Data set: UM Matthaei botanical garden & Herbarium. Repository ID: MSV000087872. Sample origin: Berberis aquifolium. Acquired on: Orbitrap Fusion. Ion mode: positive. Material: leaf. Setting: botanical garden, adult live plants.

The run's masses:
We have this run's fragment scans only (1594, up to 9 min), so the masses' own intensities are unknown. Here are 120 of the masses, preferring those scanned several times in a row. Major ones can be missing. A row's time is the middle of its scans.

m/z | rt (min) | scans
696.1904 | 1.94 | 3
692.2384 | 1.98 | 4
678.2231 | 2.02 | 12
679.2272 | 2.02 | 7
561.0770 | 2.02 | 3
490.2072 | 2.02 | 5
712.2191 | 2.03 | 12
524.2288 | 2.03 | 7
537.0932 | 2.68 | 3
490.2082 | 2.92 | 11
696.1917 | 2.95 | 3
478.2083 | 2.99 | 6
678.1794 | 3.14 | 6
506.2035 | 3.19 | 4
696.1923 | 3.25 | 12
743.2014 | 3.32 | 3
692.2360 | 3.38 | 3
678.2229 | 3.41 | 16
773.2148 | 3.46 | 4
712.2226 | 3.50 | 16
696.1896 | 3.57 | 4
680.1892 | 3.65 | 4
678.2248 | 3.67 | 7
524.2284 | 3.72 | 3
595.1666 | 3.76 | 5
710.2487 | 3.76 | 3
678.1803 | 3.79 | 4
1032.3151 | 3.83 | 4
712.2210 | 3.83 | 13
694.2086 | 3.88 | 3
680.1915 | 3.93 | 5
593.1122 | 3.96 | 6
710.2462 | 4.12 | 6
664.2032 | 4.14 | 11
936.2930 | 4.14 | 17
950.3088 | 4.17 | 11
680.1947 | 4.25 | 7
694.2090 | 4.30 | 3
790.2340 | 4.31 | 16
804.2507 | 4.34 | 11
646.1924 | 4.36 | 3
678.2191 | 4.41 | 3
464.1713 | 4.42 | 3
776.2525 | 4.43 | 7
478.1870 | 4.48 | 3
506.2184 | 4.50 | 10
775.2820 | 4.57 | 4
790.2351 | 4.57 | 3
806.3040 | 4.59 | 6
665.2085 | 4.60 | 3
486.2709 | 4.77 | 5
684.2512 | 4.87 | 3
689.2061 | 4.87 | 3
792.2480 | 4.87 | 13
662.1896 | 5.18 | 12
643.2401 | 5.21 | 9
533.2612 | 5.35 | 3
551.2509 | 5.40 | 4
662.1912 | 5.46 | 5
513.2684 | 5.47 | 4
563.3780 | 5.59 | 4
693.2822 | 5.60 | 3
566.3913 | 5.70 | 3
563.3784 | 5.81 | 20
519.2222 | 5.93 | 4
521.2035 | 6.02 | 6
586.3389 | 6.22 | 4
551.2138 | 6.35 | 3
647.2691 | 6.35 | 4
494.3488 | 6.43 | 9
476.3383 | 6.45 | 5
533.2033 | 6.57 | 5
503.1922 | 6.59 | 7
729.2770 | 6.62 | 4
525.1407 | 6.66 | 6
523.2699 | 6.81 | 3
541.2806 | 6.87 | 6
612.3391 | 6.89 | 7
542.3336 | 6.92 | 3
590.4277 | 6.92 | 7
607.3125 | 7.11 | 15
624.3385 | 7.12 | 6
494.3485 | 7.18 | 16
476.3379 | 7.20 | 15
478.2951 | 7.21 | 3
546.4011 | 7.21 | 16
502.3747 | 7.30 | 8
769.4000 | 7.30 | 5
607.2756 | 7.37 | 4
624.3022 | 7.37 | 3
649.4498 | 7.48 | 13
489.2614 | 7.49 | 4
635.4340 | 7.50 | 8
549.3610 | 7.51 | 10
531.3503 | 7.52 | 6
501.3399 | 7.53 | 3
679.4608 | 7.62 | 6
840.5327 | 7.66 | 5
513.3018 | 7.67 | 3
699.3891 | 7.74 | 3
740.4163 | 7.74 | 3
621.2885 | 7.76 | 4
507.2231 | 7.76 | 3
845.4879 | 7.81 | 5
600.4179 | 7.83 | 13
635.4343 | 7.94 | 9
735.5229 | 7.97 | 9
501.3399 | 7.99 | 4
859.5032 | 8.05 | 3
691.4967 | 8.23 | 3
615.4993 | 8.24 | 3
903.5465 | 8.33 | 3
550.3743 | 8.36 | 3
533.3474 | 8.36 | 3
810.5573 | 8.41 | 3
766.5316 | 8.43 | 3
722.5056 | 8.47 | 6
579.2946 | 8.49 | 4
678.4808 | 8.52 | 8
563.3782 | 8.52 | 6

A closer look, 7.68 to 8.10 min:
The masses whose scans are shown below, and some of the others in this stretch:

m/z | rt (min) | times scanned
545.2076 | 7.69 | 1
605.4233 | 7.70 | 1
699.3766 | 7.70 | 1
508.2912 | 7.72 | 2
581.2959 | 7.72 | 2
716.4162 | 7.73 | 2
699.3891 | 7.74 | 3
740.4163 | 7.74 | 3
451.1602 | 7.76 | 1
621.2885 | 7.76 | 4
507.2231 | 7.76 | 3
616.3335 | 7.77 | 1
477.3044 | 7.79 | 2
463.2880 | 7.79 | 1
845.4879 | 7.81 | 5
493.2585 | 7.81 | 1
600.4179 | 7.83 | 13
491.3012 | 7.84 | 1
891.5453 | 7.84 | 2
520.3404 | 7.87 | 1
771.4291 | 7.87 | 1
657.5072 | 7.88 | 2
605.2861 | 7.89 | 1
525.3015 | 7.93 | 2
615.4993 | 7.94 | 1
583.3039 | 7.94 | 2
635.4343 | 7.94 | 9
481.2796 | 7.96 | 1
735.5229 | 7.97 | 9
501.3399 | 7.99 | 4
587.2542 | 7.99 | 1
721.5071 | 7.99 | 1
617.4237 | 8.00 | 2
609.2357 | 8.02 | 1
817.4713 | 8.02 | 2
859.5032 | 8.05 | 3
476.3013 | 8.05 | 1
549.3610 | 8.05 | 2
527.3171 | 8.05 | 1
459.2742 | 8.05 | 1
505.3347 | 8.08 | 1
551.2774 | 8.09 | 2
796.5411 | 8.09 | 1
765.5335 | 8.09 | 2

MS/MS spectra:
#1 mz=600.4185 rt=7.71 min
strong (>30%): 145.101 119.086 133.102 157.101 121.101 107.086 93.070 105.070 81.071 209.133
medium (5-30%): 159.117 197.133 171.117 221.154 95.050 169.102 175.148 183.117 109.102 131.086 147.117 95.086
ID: Fragments with one fitting formula: 171.117 C13H15+, 169.102 C13H13+, 159.117 C12H15+, 157.101 C12H13+, 147.117 C11H15+, 145.101 C11H13+, 133.102 C10H13+, 131.086 C10H11+, 121.101 C9H13+, 119.086 C9H11+, 109.102 C8H13+, 107.086 C8H11+, 105.070 C8H9+, 95.086 C7H11+, 95.050 C6H7O+, 93.070 C7H9+, 81.071 C6H9+. Ranked ion formulas (unconfirmed): C36H59NO4P+, score 0.12. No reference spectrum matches.

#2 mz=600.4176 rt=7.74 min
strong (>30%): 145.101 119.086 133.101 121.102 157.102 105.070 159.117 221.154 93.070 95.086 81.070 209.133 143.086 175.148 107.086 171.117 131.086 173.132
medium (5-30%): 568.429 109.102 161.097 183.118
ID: Fragments with one fitting formula: 173.132 C13H17+, 171.117 C13H15+, 159.117 C12H15+, 157.102 C12H13+, 145.101 C11H13+, 143.086 C11H11+, 133.101 C10H13+, 131.086 C10H11+, 121.102 C9H13+, 119.086 C9H11+, 109.102 C8H13+, 107.086 C8H11+, 105.070 C8H9+, 95.086 C7H11+, 93.070 C7H9+, 81.070 C6H9+. Ranked ion formulas (unconfirmed): C36H59NO4P+, score 0.23. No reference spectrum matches.

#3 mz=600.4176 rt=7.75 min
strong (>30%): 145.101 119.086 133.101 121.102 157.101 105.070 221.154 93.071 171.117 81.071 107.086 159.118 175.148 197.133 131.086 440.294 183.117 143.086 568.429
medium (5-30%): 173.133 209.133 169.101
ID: Fragments with one fitting formula: 173.133 C13H17+, 171.117 C13H15+, 169.101 C13H13+, 159.118 C12H15+, 157.101 C12H13+, 145.101 C11H13+, 143.086 C11H11+, 133.101 C10H13+, 131.086 C10H11+, 121.102 C9H13+, 119.086 C9H11+, 107.086 C8H11+, 105.070 C8H9+, 93.071 C7H9+, 81.071 C6H9+. Ranked ion formulas (unconfirmed): C36H59NO4P+, score 0.21. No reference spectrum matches.

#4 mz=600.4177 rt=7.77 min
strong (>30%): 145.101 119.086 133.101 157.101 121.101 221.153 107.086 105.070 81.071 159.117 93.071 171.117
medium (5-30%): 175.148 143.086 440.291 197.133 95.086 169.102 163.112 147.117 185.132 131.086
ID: Fragments with one fitting formula: 171.117 C13H15+, 169.102 C13H13+, 163.112 C11H15O+, 159.117 C12H15+, 157.101 C12H13+, 147.117 C11H15+, 145.101 C11H13+, 143.086 C11H11+, 133.101 C10H13+, 131.086 C10H11+, 121.101 C9H13+, 119.086 C9H11+, 107.086 C8H11+, 105.070 C8H9+, 95.086 C7H11+, 93.071 C7H9+, 81.071 C6H9+. Ranked ion formulas (unconfirmed): C36H59NO4P+, score 0.21. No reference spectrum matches.

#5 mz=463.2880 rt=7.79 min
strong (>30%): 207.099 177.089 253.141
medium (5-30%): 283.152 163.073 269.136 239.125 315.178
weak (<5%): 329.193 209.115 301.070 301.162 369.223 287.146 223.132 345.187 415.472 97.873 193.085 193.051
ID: Ion formula probably C19H39N6O7+.
Fragment ions:
- 163.073 C6H7N6+
- 177.089 C7H9N6+
- 207.099 C8H11N6O+
- 269.136 C9H21N2O7+ loss of C10H18N4
- 283.152 C10H23N2O7+ loss of C9H16N4
- 315.178 C12H23N6O4+ loss of C7H16O3

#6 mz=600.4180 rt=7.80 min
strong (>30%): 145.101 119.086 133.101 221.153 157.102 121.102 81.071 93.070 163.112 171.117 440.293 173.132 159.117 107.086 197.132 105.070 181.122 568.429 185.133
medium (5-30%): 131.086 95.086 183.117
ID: Fragments with one fitting formula: 173.132 C13H17+, 171.117 C13H15+, 159.117 C12H15+, 157.102 C12H13+, 145.101 C11H13+, 133.101 C10H13+, 131.086 C10H11+, 121.102 C9H13+, 119.086 C9H11+, 107.086 C8H11+, 105.070 C8H9+, 95.086 C7H11+, 93.070 C7H9+, 81.071 C6H9+. Ranked ion formulas (unconfirmed): C36H59NO4P+, score 0.21. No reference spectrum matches.

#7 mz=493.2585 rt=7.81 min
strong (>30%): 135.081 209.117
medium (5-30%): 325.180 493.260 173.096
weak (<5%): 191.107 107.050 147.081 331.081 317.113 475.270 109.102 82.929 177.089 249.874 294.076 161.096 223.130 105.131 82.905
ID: Ion C30H37O6+, likely [M+H]+ of C30H36O6; structure open. Likely class: Benzene and substituted derivatives.
Fragment ions:
- 135.081 C9H11O+
- 173.096 C12H13O+
- 191.107 C12H15O2+
- 209.117 C12H17O3+
- 325.180 C21H25O3+ loss of C9H12O3
- 493.260 C30H37O6+ (precursor)
Ranked candidates for C30H36O6 [M+H]+:
- C=C(C)c1ccc(OCC(O)COc2ccc(C(C)(C)c3ccc(OCC(O)CO)cc3)cc2)cc1 (in silico) 0.18
- none of these 0.82

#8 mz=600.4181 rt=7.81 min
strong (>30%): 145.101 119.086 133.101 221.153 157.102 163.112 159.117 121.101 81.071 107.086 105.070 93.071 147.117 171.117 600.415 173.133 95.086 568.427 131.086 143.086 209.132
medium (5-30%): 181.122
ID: Fragments with one fitting formula: 173.133 C13H17+, 171.117 C13H15+, 159.117 C12H15+, 157.102 C12H13+, 147.117 C11H15+, 145.101 C11H13+, 143.086 C11H11+, 133.101 C10H13+, 131.086 C10H11+, 121.101 C9H13+, 119.086 C9H11+, 107.086 C8H11+, 105.070 C8H9+, 95.086 C7H11+, 93.071 C7H9+, 81.071 C6H9+. Ranked ion formulas (unconfirmed): C36H59NO4P+, score 0.20. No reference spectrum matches.

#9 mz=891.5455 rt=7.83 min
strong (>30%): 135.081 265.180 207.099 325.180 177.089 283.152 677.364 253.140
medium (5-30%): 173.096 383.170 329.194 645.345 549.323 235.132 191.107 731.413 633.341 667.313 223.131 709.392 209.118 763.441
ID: Fragments with one fitting formula: 135.081 C9H11O+. Formula: undetermined. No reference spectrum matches.

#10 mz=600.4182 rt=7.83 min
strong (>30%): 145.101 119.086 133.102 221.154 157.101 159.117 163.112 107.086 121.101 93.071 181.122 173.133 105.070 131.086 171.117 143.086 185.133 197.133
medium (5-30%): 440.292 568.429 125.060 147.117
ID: Fragments with one fitting formula: 173.133 C13H17+, 171.117 C13H15+, 159.117 C12H15+, 157.101 C12H13+, 147.117 C11H15+, 145.101 C11H13+, 143.086 C11H11+, 133.102 C10H13+, 131.086 C10H11+, 125.060 C7H9O2+, 121.101 C9H13+, 119.086 C9H11+, 107.086 C8H11+, 105.070 C8H9+, 93.071 C7H9+. Ranked ion formulas (unconfirmed): C36H59NO4P+, score 0.18. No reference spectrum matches.

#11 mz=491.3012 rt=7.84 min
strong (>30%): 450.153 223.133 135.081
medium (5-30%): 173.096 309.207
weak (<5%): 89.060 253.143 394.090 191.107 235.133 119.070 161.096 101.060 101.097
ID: Composition C28H43O7+; not identified further.
Fragment ions:
- 135.081 C9H11O+
- 173.096 C12H13O+
- 223.133 C13H19O3+
- 309.207 C18H29O4+ loss of C10H14O3

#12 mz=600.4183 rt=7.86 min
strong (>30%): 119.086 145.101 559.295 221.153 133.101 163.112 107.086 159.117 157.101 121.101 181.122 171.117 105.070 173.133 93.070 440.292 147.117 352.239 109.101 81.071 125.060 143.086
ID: Fragments with one fitting formula: 173.133 C13H17+, 171.117 C13H15+, 163.112 C11H15O+, 159.117 C12H15+, 157.101 C12H13+, 147.117 C11H15+, 145.101 C11H13+, 143.086 C11H11+, 133.101 C10H13+, 125.060 C7H9O2+, 121.101 C9H13+, 119.086 C9H11+, 109.101 C8H13+, 107.086 C8H11+, 105.070 C8H9+, 93.070 C7H9+, 81.071 C6H9+. Formula: undetermined. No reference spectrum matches.

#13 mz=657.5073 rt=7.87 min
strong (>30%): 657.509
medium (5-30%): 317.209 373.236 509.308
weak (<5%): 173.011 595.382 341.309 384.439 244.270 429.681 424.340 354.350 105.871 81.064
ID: Ion formula probably C39H70NaO6+.
Fragment ions:
- 317.209 C18H30NaO3+
- 373.236 C21H34NaO4+
- 657.509 C39H70NaO6+ (precursor)

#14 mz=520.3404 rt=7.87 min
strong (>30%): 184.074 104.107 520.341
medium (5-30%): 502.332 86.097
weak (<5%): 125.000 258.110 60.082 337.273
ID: Level 3: LPC 18:2 | C26H50NO7P | [M+H]+. The chain is known only by its carbons and double bonds.
Fragment ions:
- 86.097 C5H12N+
- 104.107 C5H14NO+
- 184.074 C5H15NO4P+
- 502.332 C26H49NO6P+ loss of H2O
- 520.341 C26H51NO7P+ (precursor)

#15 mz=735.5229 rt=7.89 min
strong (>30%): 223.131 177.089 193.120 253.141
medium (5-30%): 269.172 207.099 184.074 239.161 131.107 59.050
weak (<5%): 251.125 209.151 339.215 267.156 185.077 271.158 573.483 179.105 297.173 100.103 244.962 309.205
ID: Fragments with one fitting formula: 131.107 C7H15O2+, 59.050 C3H7O+. Ranked ion formulas (unconfirmed): C37H76NaO12+, score 0.15. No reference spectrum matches.

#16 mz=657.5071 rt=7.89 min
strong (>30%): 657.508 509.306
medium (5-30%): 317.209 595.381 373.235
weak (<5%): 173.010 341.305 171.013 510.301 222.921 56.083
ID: Composition C39H70NaO6+; not identified further.

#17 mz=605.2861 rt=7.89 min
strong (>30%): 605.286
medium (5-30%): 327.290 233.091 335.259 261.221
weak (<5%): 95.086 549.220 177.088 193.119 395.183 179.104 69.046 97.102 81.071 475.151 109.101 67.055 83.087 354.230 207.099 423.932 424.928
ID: Ion C30H47NaO9P+, likely [M+Na]+ of C30H47O9P; structure open. Another ion of the same compound would help confirm this.
Fragment ions:
- 67.055 C5H7+
- 81.071 C6H9+
- 83.087 C6H11+
- 95.086 C7H11+
- 97.102 C7H13+
- 109.101 C8H13+
- 177.088 C9H14NaO2+
- 179.104 C9H16NaO2+
- 207.099 C10H16NaO3+
- 233.091 C8H19NaO4P+
- 327.290 C20H39O3+
- 335.259 C21H35O3+
- 475.151 C22H29NaO8P+ loss of C8H18O
- 549.220 C26H39NaO9P+ loss of C4H8
- 605.286 C30H47NaO9P+ (precursor)

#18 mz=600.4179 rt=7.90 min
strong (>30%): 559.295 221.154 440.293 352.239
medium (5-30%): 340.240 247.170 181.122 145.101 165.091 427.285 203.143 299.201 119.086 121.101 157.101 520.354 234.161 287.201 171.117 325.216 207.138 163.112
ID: Fragments with one fitting formula: 171.117 C13H15+, 157.101 C12H13+, 145.101 C11H13+, 121.101 C9H13+, 119.086 C9H11+. Formula: undetermined. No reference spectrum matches.

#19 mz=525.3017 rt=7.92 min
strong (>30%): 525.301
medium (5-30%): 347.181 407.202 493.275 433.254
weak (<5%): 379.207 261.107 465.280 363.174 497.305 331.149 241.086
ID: Losses from the precursor: CH4O to 493.275, C2H4O2 to 465.280. Ranked ion formulas (unconfirmed): C23H45N2O11+, score 0.33. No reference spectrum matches.

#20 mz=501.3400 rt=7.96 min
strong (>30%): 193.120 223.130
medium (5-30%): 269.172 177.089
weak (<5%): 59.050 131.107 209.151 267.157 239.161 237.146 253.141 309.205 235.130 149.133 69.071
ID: Ranked ion formulas (unconfirmed): C25H50NaO8+, score 0.23. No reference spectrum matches.

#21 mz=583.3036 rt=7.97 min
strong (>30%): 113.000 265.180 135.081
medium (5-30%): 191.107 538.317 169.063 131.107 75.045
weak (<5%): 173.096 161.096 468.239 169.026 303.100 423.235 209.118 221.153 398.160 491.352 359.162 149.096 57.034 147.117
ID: Comes out with scan 17, and the two masses fit one molecule, C30H47O9P, as [M+Na]+ there and [M+H]+ here. So this ion is probably C30H48O9P+.
Fragment ions:
- 75.045 C3H7O2+
- 113.000 CH6O4P+
- 131.107 C7H15O2+
- 135.081 C9H11O+
- 161.096 C11H13O+
- 169.063 C5H14O4P+
- 173.096 C12H13O+
- 191.107 C12H15O2+
- 265.180 C16H25O3+
Ranked candidates for C30H47O9P [M+H]+:
- CCCCOCC(O)COc1ccc(C(C)(C)c2ccc(OCC(O)COP(=O)(OC)OCCCC)cc2)cc1 (in silico) 0.16
- none of these 0.84

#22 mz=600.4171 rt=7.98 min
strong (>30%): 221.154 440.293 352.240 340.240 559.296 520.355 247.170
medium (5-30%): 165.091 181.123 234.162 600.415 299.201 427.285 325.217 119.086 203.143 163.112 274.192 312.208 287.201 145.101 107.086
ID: Fragments with one fitting formula: 145.101 C11H13+, 119.086 C9H11+, 107.086 C8H11+. Ranked ion formulas (unconfirmed): C36H59NO4P+, score 0.15. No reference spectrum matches.

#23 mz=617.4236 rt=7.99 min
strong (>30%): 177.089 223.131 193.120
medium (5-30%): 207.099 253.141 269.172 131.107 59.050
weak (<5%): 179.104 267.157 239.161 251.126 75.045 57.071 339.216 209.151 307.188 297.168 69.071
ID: Fragments with one fitting formula: 131.107 C7H15O2+, 59.050 C3H7O+. Formula: undetermined. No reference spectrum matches.

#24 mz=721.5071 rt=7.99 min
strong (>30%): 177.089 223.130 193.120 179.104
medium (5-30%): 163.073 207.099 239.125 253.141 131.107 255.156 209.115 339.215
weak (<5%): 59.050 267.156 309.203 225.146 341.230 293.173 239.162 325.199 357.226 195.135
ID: Fragments with one fitting formula: 131.107 C7H15O2+. Ranked ion formulas (unconfirmed): C36H74NaO12+, score 0.10. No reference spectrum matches.

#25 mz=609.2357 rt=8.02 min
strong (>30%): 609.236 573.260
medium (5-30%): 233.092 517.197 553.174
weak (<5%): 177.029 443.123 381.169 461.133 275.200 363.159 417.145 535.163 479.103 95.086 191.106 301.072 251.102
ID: Losses from the precursor: HCl to 573.260, C4H8 to 553.174. Formula: undetermined. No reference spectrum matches.

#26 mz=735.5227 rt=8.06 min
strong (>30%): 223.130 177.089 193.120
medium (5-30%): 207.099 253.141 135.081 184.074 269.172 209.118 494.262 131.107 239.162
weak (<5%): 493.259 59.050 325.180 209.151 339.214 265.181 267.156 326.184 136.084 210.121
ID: Ranked ion formulas (unconfirmed): C37H76NaO12+, score 0.26. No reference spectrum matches.

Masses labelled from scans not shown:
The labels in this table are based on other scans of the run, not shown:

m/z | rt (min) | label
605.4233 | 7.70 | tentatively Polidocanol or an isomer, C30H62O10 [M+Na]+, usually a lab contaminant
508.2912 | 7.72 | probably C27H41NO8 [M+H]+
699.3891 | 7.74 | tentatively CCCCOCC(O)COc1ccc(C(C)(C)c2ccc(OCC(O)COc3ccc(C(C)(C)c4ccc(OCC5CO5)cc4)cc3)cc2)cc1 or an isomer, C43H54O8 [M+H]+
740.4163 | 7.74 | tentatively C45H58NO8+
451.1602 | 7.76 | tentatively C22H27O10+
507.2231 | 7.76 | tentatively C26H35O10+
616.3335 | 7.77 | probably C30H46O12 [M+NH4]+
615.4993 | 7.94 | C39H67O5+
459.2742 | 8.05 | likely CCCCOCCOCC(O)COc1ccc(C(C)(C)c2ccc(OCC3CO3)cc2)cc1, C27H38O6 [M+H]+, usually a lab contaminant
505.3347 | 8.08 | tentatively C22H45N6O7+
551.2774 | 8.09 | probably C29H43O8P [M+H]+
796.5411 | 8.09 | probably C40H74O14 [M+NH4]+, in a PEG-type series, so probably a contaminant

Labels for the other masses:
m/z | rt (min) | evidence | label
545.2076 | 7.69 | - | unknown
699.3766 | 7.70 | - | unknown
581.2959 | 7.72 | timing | probably [M+H-H2O]+ of the molecule that gives 616.3335 (C30H46O12)
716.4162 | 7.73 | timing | probably [M+NH4]+ of the molecule that gives 699.3891 (C43H54O8)
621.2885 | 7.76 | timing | probably [M+Na]+ of the molecule that gives 616.3335 (C30H46O12)
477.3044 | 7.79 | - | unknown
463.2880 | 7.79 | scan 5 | tentatively C19H39N6O7+
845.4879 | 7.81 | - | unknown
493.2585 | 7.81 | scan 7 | probably C30H36O6 [M+H]+
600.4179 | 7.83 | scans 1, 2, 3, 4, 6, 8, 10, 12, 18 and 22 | unknown
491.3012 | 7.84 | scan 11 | C28H43O7+
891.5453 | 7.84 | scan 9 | unknown
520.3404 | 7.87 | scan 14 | LPC 18:2, C26H50NO7P [M+H]+
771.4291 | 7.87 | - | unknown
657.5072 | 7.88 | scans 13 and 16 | tentatively C39H70NaO6+
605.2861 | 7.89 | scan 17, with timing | probably [M+Na]+ of the molecule that gives 583.3039 (C30H47O9P)
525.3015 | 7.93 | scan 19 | unknown
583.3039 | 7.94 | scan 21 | probably C30H47O9P [M+H]+
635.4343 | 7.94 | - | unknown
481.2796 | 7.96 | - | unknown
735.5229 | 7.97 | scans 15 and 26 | unknown
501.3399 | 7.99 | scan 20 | unknown
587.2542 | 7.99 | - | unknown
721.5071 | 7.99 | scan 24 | unknown
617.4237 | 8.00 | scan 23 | unknown
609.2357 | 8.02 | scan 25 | unknown
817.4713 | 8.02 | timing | probably [M+K]+ of the molecule that gives 796.5411 (C40H74O14), in a PEG-type series, so probably a contaminant
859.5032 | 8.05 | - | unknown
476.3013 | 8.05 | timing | probably [M+NH4]+ of the molecule that gives 459.2742 (C27H38O6), usually a lab contaminant
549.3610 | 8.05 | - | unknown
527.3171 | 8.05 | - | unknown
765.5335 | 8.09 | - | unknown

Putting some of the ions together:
- At 7.74 min, 2 masses probably come from one molecule, tentatively CCCCOCC(O)COc1ccc(C(C)(C)c2ccc(OCC(O)COc3ccc(C(C)(C)c4ccc(OCC5CO5)cc4)cc3)cc2)cc1 or an isomer (C43H54O8): 699.3891 [M+H]+ and 716.4162 [M+NH4]+.
- At 7.77 min, 3 masses probably come from one molecule, C30H46O12: 616.3335 [M+NH4]+, 621.2885 [M+Na]+ and 581.2959 [M+H-H2O]+.
- At 7.94 min, 2 masses probably come from one molecule, C30H47O9P: 583.3039 [M+H]+ and 605.2861 [M+Na]+.
- At 8.05 min, 2 masses probably come from one molecule, likely CCCCOCCOCC(O)COc1ccc(C(C)(C)c2ccc(OCC3CO3)cc2)cc1 (C27H38O6), usually a lab contaminant: 459.2742 [M+H]+ and 476.3013 [M+NH4]+.
- At 8.09 min, 2 masses probably come from one molecule, C40H74O14, in a PEG-type series, so probably a contaminant: 796.5411 [M+NH4]+ and 817.4713 [M+K]+.